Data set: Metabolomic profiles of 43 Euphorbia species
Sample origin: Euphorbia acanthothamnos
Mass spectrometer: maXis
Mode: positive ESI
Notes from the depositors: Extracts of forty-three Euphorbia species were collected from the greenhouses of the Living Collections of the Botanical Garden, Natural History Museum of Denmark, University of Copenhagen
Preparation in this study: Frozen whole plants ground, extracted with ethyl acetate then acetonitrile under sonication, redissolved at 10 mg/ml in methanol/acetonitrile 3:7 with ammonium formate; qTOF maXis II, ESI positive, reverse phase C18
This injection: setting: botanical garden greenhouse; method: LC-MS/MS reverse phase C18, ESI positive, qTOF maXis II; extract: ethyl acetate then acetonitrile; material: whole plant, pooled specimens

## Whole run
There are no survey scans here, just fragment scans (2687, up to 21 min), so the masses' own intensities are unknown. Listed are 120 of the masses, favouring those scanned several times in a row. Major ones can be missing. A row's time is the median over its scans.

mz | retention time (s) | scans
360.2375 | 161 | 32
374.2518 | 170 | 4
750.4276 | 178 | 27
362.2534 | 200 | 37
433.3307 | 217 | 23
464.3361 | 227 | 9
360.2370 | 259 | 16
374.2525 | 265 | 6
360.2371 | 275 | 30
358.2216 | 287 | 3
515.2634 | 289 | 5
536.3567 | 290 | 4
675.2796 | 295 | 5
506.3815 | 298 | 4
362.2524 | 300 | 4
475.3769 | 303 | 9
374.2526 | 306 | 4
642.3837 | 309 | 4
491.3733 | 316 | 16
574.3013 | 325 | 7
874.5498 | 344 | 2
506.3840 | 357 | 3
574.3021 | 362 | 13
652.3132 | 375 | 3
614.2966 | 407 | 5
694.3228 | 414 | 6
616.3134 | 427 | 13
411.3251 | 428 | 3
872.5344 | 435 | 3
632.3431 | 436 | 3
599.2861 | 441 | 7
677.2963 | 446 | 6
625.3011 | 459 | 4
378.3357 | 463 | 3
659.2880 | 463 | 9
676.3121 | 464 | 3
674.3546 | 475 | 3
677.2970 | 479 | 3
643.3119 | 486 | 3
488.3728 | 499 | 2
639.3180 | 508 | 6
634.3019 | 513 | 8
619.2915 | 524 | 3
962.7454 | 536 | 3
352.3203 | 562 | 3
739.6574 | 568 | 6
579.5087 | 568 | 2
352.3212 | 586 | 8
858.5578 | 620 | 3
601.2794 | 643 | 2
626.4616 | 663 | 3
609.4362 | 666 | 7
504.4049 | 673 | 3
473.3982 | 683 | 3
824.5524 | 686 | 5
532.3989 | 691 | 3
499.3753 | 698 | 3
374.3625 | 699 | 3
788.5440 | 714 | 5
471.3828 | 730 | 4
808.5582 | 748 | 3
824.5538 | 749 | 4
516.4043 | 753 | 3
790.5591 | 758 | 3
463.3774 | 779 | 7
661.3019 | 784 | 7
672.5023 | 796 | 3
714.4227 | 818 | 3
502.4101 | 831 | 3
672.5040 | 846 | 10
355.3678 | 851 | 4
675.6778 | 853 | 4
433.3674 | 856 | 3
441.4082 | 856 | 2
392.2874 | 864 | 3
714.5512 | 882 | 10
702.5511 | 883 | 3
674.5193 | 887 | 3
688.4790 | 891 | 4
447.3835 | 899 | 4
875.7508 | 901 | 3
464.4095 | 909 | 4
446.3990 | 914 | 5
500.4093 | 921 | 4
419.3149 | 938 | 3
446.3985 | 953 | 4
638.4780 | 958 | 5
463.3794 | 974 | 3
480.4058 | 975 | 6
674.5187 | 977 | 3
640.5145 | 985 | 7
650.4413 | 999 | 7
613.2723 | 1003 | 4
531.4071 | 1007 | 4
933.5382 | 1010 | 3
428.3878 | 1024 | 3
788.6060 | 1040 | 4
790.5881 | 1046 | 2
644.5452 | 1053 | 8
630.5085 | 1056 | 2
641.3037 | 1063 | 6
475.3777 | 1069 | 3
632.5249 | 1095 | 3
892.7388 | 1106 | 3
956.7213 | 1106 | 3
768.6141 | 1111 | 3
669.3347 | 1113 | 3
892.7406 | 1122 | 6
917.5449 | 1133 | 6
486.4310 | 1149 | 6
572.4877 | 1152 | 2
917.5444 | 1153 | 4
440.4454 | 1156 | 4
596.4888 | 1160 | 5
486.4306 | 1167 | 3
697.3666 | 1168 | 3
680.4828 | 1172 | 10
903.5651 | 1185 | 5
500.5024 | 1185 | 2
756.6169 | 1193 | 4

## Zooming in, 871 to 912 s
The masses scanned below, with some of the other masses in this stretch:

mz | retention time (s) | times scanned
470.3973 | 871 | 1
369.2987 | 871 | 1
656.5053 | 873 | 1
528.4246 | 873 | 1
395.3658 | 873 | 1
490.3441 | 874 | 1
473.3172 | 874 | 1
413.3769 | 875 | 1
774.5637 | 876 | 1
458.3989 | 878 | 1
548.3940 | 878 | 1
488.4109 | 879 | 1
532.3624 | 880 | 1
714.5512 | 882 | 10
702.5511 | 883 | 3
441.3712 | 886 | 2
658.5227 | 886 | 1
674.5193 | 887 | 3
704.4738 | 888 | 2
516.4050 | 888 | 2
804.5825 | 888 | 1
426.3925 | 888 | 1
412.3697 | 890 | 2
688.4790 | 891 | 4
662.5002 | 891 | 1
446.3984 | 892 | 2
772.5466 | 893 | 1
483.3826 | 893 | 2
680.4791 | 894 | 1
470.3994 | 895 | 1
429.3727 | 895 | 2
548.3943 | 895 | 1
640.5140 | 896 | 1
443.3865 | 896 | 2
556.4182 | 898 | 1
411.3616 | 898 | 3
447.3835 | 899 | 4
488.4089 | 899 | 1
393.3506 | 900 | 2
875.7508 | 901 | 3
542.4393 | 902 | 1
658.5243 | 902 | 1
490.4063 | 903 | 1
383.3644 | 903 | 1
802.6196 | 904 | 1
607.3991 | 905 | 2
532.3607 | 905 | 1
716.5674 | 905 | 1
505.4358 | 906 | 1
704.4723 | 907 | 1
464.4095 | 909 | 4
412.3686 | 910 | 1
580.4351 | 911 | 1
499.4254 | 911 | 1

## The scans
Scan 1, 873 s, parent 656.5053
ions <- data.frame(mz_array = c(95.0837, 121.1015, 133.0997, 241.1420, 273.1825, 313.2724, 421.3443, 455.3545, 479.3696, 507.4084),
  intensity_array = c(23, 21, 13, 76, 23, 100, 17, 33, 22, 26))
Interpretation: Tentative composition C37H70NO8+.
Peaks: m/z 479.3696 C29H51O5+ loss of C8H19NO3; m/z 313.2724 C19H37O3+; m/z 273.1825 C18H25O2+; m/z 241.1420 C13H21O4+; m/z 133.0997 C10H13+

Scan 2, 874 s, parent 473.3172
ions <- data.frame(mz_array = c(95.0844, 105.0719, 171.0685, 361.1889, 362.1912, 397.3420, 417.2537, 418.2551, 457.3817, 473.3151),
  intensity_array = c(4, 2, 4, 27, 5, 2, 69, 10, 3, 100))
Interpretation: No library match. Candidate ion formulas, none certain: C29H46O3P+, score 0.14. Mass differences fit C4H8 to 417.2537. Fragments with one fitting formula: 95.0844 C7H11+.

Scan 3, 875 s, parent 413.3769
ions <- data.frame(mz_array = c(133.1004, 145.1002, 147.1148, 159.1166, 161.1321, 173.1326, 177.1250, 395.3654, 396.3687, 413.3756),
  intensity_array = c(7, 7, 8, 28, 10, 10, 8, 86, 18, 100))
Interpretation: The ion is C29H49O+. Class: Steroids and steroid derivatives.
Peaks: m/z 413.3756 precursor; m/z 395.3654 C29H47+ loss of H2O; m/z 159.1166 C12H15+; m/z 145.1002 C11H13+; m/z 133.1004 C10H13+

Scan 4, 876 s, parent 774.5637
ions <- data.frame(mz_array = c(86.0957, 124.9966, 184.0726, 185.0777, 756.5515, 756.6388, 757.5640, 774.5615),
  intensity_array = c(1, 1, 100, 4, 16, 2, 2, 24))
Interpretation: C42H81NO9P+; most likely C42H80NO9P as [M+H]+. No structure assigned.
Peaks: m/z 774.5615 precursor; m/z 756.5515 C42H79NO8P+ loss of H2O; m/z 184.0726 C5H15NO4P+

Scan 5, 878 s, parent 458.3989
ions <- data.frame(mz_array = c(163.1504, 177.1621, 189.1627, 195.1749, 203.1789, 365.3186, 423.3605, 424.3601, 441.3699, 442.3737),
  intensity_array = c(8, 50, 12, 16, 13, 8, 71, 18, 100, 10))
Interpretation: C30H52NO2+; most likely C30H48O2 as [M+NH4]+. No structure assigned.
Peaks: m/z 441.3699 C30H49O2+ loss of NH3; m/z 423.3605 C30H47O+ loss of H2O + NH3; m/z 365.3186 C27H41+; m/z 203.1789 C15H23+; m/z 189.1627 C14H21+; m/z 177.1621 C13H21+

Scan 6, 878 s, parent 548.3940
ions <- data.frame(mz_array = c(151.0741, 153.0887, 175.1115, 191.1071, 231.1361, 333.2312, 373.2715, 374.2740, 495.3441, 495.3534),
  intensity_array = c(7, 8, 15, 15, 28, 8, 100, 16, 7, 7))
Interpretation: Tentative composition C32H54NO6+.
Peaks: m/z 495.3441 C32H47O4+ loss of 2 H2O + NH3; m/z 373.2715 C24H37O3+ loss of C8H17NO3; m/z 231.1361 C15H19O2+; m/z 175.1115 C12H15O+; m/z 151.0741 C9H11O2+

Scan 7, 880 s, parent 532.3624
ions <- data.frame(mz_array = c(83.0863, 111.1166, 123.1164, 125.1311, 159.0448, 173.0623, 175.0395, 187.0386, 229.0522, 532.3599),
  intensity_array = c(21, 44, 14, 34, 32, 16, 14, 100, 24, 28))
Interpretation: Tentative composition C31H50NO6+.
Peaks: m/z 532.3599 precursor; m/z 187.0386 C11H7O3+; m/z 125.1311 C9H17+; m/z 123.1164 C9H15+; m/z 111.1166 C8H15+

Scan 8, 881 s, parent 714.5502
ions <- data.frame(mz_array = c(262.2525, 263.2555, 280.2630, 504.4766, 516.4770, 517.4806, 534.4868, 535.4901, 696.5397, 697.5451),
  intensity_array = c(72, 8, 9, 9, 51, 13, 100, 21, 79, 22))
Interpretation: A weak lead: HexCer 34:2;O3, C40H75NO9, [M+H]+.

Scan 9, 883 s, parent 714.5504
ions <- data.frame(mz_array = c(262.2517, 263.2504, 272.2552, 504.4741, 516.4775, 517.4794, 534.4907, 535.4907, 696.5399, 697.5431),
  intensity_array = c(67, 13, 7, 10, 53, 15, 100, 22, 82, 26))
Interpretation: The ion is C40H76NO9+.

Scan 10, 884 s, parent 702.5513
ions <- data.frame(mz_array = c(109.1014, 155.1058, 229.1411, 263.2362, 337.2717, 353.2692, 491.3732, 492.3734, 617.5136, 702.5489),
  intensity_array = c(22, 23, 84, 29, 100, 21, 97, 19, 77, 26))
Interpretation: Tentative composition C39H76NO9+.
Peaks: m/z 702.5489 precursor; m/z 353.2692 C24H35NO+•; m/z 337.2717 C21H37O3+; m/z 263.2362 C18H31O+; m/z 229.1411 C12H21O4+; m/z 155.1058 C9H15O2+; m/z 109.1014 C8H13+

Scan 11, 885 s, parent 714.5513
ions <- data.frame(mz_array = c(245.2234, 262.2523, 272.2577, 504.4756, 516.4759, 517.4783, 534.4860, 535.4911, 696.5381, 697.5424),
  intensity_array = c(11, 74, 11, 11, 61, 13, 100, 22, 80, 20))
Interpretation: A weak lead: HexCer 34:2;O3, C40H75NO9, [M+H]+.
Peaks: m/z 696.5381 C40H74NO8+ loss of H2O; m/z 534.4860 C34H64NO3+ loss of C6H12O6; m/z 516.4759 C34H62NO2+ loss of C6H14O7; m/z 504.4756 C33H62NO2+; m/z 272.2577 C16H34NO2+; m/z 262.2523 C18H32N+

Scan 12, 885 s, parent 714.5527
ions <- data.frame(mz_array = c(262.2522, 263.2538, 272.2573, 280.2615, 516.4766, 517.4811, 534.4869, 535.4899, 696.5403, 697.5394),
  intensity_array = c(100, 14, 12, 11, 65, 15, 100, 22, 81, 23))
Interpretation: A weak lead: HexCer 34:2;O3, C40H75NO9, [M+H]+.
Peaks: m/z 534.4869 C34H64NO3+ loss of C6H12O6; m/z 516.4766 C34H62NO2+ loss of C6H14O7; m/z 280.2615 C18H34NO+; m/z 272.2573 C16H34NO2+; m/z 262.2522 C18H32N+

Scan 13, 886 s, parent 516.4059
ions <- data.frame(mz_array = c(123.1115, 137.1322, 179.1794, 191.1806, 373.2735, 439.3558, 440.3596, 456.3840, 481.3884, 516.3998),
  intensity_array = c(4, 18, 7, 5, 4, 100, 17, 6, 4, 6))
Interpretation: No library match. Candidate ion formulas, none certain: C29H58NO4S+, score 0.10. Fragments with one fitting formula: 137.1322 C10H17+.

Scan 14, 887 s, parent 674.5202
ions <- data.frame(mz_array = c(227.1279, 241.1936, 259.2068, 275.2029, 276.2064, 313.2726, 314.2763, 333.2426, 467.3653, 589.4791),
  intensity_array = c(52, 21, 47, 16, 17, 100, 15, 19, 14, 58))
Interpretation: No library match. Formula: undetermined.

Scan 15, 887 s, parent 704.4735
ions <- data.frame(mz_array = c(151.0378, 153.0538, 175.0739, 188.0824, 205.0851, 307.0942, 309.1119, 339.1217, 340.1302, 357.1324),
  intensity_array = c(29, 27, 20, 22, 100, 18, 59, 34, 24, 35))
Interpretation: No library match. Candidate ion formulas, none certain: C40H66NO9+, score 0.51. The first would be C40H65NO9 as [M+H]+. Under C40H66NO9+: assigned ions: 357.1324 C20H21O6+, 340.1302 C23H18NO2+, 339.1217 C20H19O5+, 307.0942 C19H15O4+, 205.0851 C12H13O3+, 175.0739 C11H11O2+, 153.0538 C8H9O3+, 151.0378 C8H7O3+.

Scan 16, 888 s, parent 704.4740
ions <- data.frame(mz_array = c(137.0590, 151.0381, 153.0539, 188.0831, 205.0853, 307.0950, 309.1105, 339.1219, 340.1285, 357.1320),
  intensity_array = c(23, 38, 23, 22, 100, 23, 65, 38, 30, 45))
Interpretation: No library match. Candidate ion formulas, none certain: C40H66NO9+, score 0.27. Fragments with one fitting formula: 153.0539 C8H9O3+.

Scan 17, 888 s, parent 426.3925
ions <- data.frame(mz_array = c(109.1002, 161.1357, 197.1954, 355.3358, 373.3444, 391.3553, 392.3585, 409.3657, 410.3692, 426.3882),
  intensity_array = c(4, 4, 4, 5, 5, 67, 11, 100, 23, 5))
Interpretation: The ion is C26H52NO3+.
Peaks: m/z 426.3882 precursor; m/z 409.3657 C26H49O3+ loss of NH3; m/z 391.3553 C26H47O2+ loss of H2O + NH3; m/z 373.3444 C26H45O+ loss of 2 H2O + NH3

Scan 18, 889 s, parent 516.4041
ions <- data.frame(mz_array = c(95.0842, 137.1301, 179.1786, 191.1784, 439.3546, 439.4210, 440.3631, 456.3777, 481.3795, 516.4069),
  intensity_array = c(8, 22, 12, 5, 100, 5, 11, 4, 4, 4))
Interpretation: C32H54NO4+; most likely C32H50O4 as [M+NH4]+. No structure assigned.
Peaks: m/z 516.4069 precursor; m/z 440.3631 C30H48O2+•; m/z 439.3546 C30H47O2+ loss of C2H7NO2; m/z 191.1784 C14H23+; m/z 179.1786 C13H23+; m/z 95.0842 C7H11+
Ranked candidates for C32H50O4 [M+NH4]+: CC(=O)OC1CCC2(C)C(CCC3(C)C2CC=C2C4CC(C)(C)CCC4(C)CCC23C)C1(C)C(=O)O 0.14; 3-Acetyl-beta-boswellic acid, CC(=O)OC1CCC2(C)C(CCC3(C)C2CC=C2C4C(C)C(C)CCC4(C)CCC23C)C1(C)C(=O)O 0.05; CC(=O)OC1CCC2(C)C(CCC3(C)C2CCC2C4C(C)C5(C)OCC4(CCC23C)CC5=O)C1(C)C 0.04; CC(=O)OC1CCC2(C)C(CCC3(C)C2CCC2C4C5OC(=O)C4(CCC5(C)C)CCC23C)C1(C)C 0.04; other 0.73

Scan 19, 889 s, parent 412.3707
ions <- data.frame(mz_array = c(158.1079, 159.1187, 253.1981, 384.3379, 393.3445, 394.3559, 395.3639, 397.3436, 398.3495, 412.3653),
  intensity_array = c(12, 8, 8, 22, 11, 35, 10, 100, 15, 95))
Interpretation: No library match. Formula: undetermined. Mass differences fit C2H4 to 384.3379.

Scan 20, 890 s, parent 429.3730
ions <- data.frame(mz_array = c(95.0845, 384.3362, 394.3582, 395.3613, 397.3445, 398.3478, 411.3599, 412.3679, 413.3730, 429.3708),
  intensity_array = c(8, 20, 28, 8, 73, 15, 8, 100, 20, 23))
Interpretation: The ion is C29H49O2+.
Peaks: m/z 429.3708 precursor; m/z 412.3679 C29H48O+•; m/z 411.3599 C29H47O+ loss of H2O; m/z 397.3445 C28H45O+ loss of CH4O; m/z 394.3582 C29H46+•; m/z 384.3362 C27H44O+•; m/z 95.0845 C7H11+

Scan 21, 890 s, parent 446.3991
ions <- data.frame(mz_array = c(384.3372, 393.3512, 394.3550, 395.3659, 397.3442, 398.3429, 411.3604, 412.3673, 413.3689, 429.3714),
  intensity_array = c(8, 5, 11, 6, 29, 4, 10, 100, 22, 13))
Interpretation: C29H52NO2+; most likely C29H48O2 as [M+NH4]+. No structure assigned.
Peaks: m/z 429.3714 C29H49O2+ loss of NH3; m/z 412.3673 C29H48O+•; m/z 411.3604 C29H47O+ loss of H2O + NH3; m/z 397.3442 C28H45O+

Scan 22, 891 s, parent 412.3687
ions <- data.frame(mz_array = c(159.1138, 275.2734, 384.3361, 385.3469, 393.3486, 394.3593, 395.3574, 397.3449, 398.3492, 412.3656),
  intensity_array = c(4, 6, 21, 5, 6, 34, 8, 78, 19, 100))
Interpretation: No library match. Formula: undetermined. Mass differences fit C2H4 to 384.3361.

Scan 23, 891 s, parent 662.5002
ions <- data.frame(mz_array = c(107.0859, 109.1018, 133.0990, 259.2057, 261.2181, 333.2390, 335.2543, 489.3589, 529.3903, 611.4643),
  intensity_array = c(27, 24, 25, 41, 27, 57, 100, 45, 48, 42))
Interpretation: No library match. Formula: undetermined.

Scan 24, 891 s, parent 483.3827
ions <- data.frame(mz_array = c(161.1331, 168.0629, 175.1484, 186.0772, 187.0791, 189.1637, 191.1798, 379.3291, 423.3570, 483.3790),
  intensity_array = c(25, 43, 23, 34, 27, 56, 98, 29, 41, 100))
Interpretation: The ion is C32H51O3+. A better scan would help confirm this.

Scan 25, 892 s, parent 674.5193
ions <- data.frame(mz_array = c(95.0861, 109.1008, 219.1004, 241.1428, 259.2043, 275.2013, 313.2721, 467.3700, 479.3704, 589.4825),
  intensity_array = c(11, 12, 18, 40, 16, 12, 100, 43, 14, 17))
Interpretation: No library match. Formula: undetermined. Fragments with one fitting formula: 109.1008 C8H13+.

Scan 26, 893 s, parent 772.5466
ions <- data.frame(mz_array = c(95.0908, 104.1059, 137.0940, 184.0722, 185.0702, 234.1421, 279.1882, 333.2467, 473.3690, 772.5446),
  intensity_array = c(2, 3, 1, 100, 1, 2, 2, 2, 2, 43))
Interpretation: Probably PC 34:3;O, C42H78NO9P, as [M+H]+.
Peaks: m/z 772.5446 precursor; m/z 184.0722 C5H15NO4P+

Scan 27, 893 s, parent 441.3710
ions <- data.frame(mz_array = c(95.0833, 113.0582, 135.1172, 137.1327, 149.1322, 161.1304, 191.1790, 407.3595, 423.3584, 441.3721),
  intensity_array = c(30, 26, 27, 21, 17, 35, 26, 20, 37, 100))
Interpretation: The ion is C30H49O2+.

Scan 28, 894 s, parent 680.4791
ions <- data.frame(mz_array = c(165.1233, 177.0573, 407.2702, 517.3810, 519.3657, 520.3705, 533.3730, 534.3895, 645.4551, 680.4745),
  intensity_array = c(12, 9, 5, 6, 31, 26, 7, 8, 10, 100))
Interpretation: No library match. Formula: undetermined.

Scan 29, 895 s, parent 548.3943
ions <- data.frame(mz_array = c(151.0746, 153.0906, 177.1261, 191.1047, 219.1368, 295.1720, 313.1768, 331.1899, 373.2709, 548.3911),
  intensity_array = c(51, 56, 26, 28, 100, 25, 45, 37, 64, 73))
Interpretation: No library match. Formula: undetermined. Fragments with one fitting formula: 153.0906 C9H13O2+.

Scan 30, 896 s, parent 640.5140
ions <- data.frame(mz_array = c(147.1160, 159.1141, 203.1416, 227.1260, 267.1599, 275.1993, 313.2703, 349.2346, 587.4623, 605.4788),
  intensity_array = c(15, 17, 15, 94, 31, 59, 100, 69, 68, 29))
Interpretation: The ion is C37H70NO7+.
Peaks: m/z 587.4623 C37H63O5+ loss of 2 H2O + NH3; m/z 349.2346 C21H33O4+; m/z 313.2703 C19H37O3+; m/z 275.1993 C18H27O2+; m/z 267.1599 C18H21NO+•; m/z 227.1260 C12H19O4+; m/z 203.1416 C14H19O+; m/z 147.1160 C11H15+

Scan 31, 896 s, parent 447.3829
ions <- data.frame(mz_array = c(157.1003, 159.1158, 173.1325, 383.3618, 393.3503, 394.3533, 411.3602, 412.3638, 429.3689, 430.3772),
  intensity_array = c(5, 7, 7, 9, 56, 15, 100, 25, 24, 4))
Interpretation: C29H51O3+; most likely C29H50O3 as [M+H]+. No structure assigned.
Peaks: m/z 429.3689 C29H49O2+ loss of H2O; m/z 411.3602 C29H47O+ loss of 2 H2O; m/z 393.3503 C29H45+ loss of 3 H2O; m/z 159.1158 C12H15+; m/z 157.1003 C12H13+

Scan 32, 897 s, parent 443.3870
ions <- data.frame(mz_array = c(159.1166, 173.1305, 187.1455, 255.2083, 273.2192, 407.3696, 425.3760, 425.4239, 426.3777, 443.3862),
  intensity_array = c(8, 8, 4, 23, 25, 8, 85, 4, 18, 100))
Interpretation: C30H51O2+; most likely C30H50O2 as [M+H]+. No structure assigned.
Peaks: m/z 443.3862 precursor; m/z 425.3760 C30H49O+ loss of H2O; m/z 273.2192 C19H29O+ loss of C11H22O; m/z 255.2083 C19H27+ loss of C11H24O2; m/z 173.1305 C13H17+; m/z 159.1166 C12H15+

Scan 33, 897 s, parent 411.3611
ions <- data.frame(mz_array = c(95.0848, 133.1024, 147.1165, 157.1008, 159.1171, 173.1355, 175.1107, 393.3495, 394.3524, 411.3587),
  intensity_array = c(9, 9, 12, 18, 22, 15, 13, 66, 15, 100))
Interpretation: The ion is C29H47O+. This ion alone may not settle the call.
Peaks: m/z 411.3587 precursor; m/z 393.3495 C29H45+ loss of H2O; m/z 175.1107 C12H15O+; m/z 157.1008 C12H13+; m/z 147.1165 C11H15+; m/z 95.0848 C7H11+

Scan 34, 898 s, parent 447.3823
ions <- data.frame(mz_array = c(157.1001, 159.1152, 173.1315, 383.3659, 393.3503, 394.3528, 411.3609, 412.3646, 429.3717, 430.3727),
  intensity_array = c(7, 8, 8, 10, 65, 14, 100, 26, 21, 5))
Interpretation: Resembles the [M+H]+ spectrum of cholestan-6-oxo-3,5-diol (LMST01010126) (CC(C)CCCC(C)C1CCC2C3CC(=O)C4(O)CC(O)CCC4(C)C3CCC12C, m/z 419.3520); the precursor differs by +C2H4. That gives C29H50O3 ([M+H]+). The formula is firmer than the structure.
Peaks: m/z 429.3717 C29H49O2+ loss of H2O; m/z 411.3609 C29H47O+ loss of 2 H2O; m/z 393.3503 C29H45+ loss of 3 H2O; m/z 383.3659 C28H47+ loss of CH2O2 + H2O; m/z 173.1315 C13H17+; m/z 159.1152 C12H15+; m/z 157.1001 C12H13+

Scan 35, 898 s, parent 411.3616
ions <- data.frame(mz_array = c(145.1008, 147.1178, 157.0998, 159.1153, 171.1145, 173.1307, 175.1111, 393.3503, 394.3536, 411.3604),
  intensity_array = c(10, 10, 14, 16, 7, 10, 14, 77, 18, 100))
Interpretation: The ion is C29H47O+.
Peaks: m/z 411.3604 precursor; m/z 393.3503 C29H45+ loss of H2O; m/z 175.1111 C12H15O+; m/z 173.1307 C13H17+; m/z 159.1153 C12H15+; m/z 157.0998 C12H13+; m/z 145.1008 C11H13+

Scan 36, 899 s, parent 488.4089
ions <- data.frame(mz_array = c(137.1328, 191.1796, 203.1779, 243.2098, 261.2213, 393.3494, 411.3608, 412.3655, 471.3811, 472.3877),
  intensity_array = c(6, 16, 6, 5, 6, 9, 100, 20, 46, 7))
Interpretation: C31H54NO3+; most likely C31H50O3 as [M+NH4]+. No structure assigned.
Peaks: m/z 471.3811 C31H51O3+ loss of NH3; m/z 411.3608 C29H47O+ loss of C2H7NO2; m/z 393.3494 C29H45+; m/z 243.2098 C18H27+; m/z 203.1779 C15H23+

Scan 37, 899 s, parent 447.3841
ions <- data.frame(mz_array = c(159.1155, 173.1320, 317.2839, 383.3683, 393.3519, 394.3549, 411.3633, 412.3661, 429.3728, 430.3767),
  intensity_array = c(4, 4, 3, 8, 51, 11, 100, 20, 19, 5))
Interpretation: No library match. Formula: undetermined. Mass differences fit H2O to 429.3728, 3 H2O to 393.3519.

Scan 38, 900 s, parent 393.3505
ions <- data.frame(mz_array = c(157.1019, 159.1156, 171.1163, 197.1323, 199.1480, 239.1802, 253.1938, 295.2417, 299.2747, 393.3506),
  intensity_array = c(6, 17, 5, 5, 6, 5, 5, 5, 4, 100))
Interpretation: The ion is C29H45+. This ion alone may not settle the call.

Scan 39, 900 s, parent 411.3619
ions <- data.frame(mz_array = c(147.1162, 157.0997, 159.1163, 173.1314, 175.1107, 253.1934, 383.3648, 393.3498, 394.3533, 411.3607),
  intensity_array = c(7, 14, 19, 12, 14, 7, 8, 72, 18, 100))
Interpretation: The ion is C29H47O+.
Peaks: m/z 411.3607 precursor; m/z 393.3498 C29H45+ loss of H2O; m/z 383.3648 C28H47+ loss of CO; m/z 253.1934 C19H25+ loss of C10H22O; m/z 175.1107 C12H15O+; m/z 173.1314 C13H17+; m/z 159.1163 C12H15+; m/z 157.0997 C12H13+; m/z 147.1162 C11H15+

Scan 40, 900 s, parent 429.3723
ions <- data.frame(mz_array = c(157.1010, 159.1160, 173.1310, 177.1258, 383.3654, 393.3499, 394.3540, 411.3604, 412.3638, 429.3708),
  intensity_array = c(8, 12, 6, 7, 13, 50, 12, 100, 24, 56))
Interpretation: The ion is C29H49O2+.
Peaks: m/z 429.3708 precursor; m/z 411.3604 C29H47O+ loss of H2O; m/z 393.3499 C29H45+ loss of 2 H2O; m/z 383.3654 C28H47+ loss of CH2O2; m/z 177.1258 C12H17O+; m/z 173.1310 C13H17+; m/z 159.1160 C12H15+; m/z 157.1010 C12H13+

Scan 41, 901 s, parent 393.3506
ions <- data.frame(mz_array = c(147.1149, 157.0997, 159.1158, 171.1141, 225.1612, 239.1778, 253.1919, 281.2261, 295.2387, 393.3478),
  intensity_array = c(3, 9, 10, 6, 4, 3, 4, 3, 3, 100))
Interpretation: Tentative composition C29H45+.
Peaks: m/z 393.3478 precursor; m/z 239.1778 C18H23+ loss of C11H22; m/z 159.1158 C12H15+; m/z 157.0997 C12H13+; m/z 147.1149 C11H15+

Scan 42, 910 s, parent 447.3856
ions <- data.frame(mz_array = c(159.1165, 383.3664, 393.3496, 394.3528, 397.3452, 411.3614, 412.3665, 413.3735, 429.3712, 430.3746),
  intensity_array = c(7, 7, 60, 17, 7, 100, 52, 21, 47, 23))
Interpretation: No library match. Formula: undetermined. Mass differences fit 2 H2O to 411.3614. Fragments with one fitting formula: 159.1165 C12H15+.

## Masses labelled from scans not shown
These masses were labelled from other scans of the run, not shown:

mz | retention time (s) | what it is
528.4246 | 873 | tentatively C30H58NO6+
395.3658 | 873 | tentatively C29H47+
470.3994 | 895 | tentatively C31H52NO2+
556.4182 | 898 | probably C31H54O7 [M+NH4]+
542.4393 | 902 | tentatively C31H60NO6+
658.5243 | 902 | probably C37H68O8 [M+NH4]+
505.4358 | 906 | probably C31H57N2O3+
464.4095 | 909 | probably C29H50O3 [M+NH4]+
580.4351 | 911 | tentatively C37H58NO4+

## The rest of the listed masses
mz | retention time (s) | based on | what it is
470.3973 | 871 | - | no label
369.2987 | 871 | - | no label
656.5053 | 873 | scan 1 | tentatively C37H70NO8+
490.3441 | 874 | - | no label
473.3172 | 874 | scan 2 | no label
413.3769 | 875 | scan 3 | C29H49O+
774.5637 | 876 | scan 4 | probably C42H80NO9P [M+H]+
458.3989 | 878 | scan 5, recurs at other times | probably C30H48O2 [M+NH4]+ (perhaps background, or a peak's tail)
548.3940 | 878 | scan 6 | tentatively C32H54NO6+
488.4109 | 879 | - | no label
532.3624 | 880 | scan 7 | tentatively C31H50NO6+
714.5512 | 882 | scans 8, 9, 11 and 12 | tentatively HexCer 34:2;O3, C40H75NO9 [M+H]+
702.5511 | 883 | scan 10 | tentatively C39H76NO9+
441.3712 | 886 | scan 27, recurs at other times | probably C30H49O2+ (perhaps background, or a peak's tail)
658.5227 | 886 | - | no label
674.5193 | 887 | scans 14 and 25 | no label
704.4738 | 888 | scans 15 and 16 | no label
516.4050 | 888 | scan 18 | probably C32H50O4 [M+NH4]+
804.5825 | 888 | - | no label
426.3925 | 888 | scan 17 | C26H52NO3+
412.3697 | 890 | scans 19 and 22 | no label
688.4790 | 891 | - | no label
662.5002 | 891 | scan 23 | no label
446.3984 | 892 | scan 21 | probably C29H48O2 [M+NH4]+
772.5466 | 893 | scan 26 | likely PC 34:3;O, C42H78NO9P [M+H]+
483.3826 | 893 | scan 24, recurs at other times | probably C32H51O3+ (perhaps background, or a peak's tail)
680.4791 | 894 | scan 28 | no label
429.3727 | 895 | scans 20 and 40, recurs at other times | C29H49O2+ (perhaps background, or a peak's tail)
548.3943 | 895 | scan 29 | no label
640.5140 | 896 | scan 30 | C37H70NO7+
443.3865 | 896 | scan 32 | probably C30H50O2 [M+H]+
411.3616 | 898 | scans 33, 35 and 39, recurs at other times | probably C29H47O+ (perhaps background, or a peak's tail)
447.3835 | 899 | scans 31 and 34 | probably C29H50O3 [M+H]+
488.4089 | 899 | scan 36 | probably C31H50O3 [M+NH4]+
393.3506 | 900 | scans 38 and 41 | probably C29H45+
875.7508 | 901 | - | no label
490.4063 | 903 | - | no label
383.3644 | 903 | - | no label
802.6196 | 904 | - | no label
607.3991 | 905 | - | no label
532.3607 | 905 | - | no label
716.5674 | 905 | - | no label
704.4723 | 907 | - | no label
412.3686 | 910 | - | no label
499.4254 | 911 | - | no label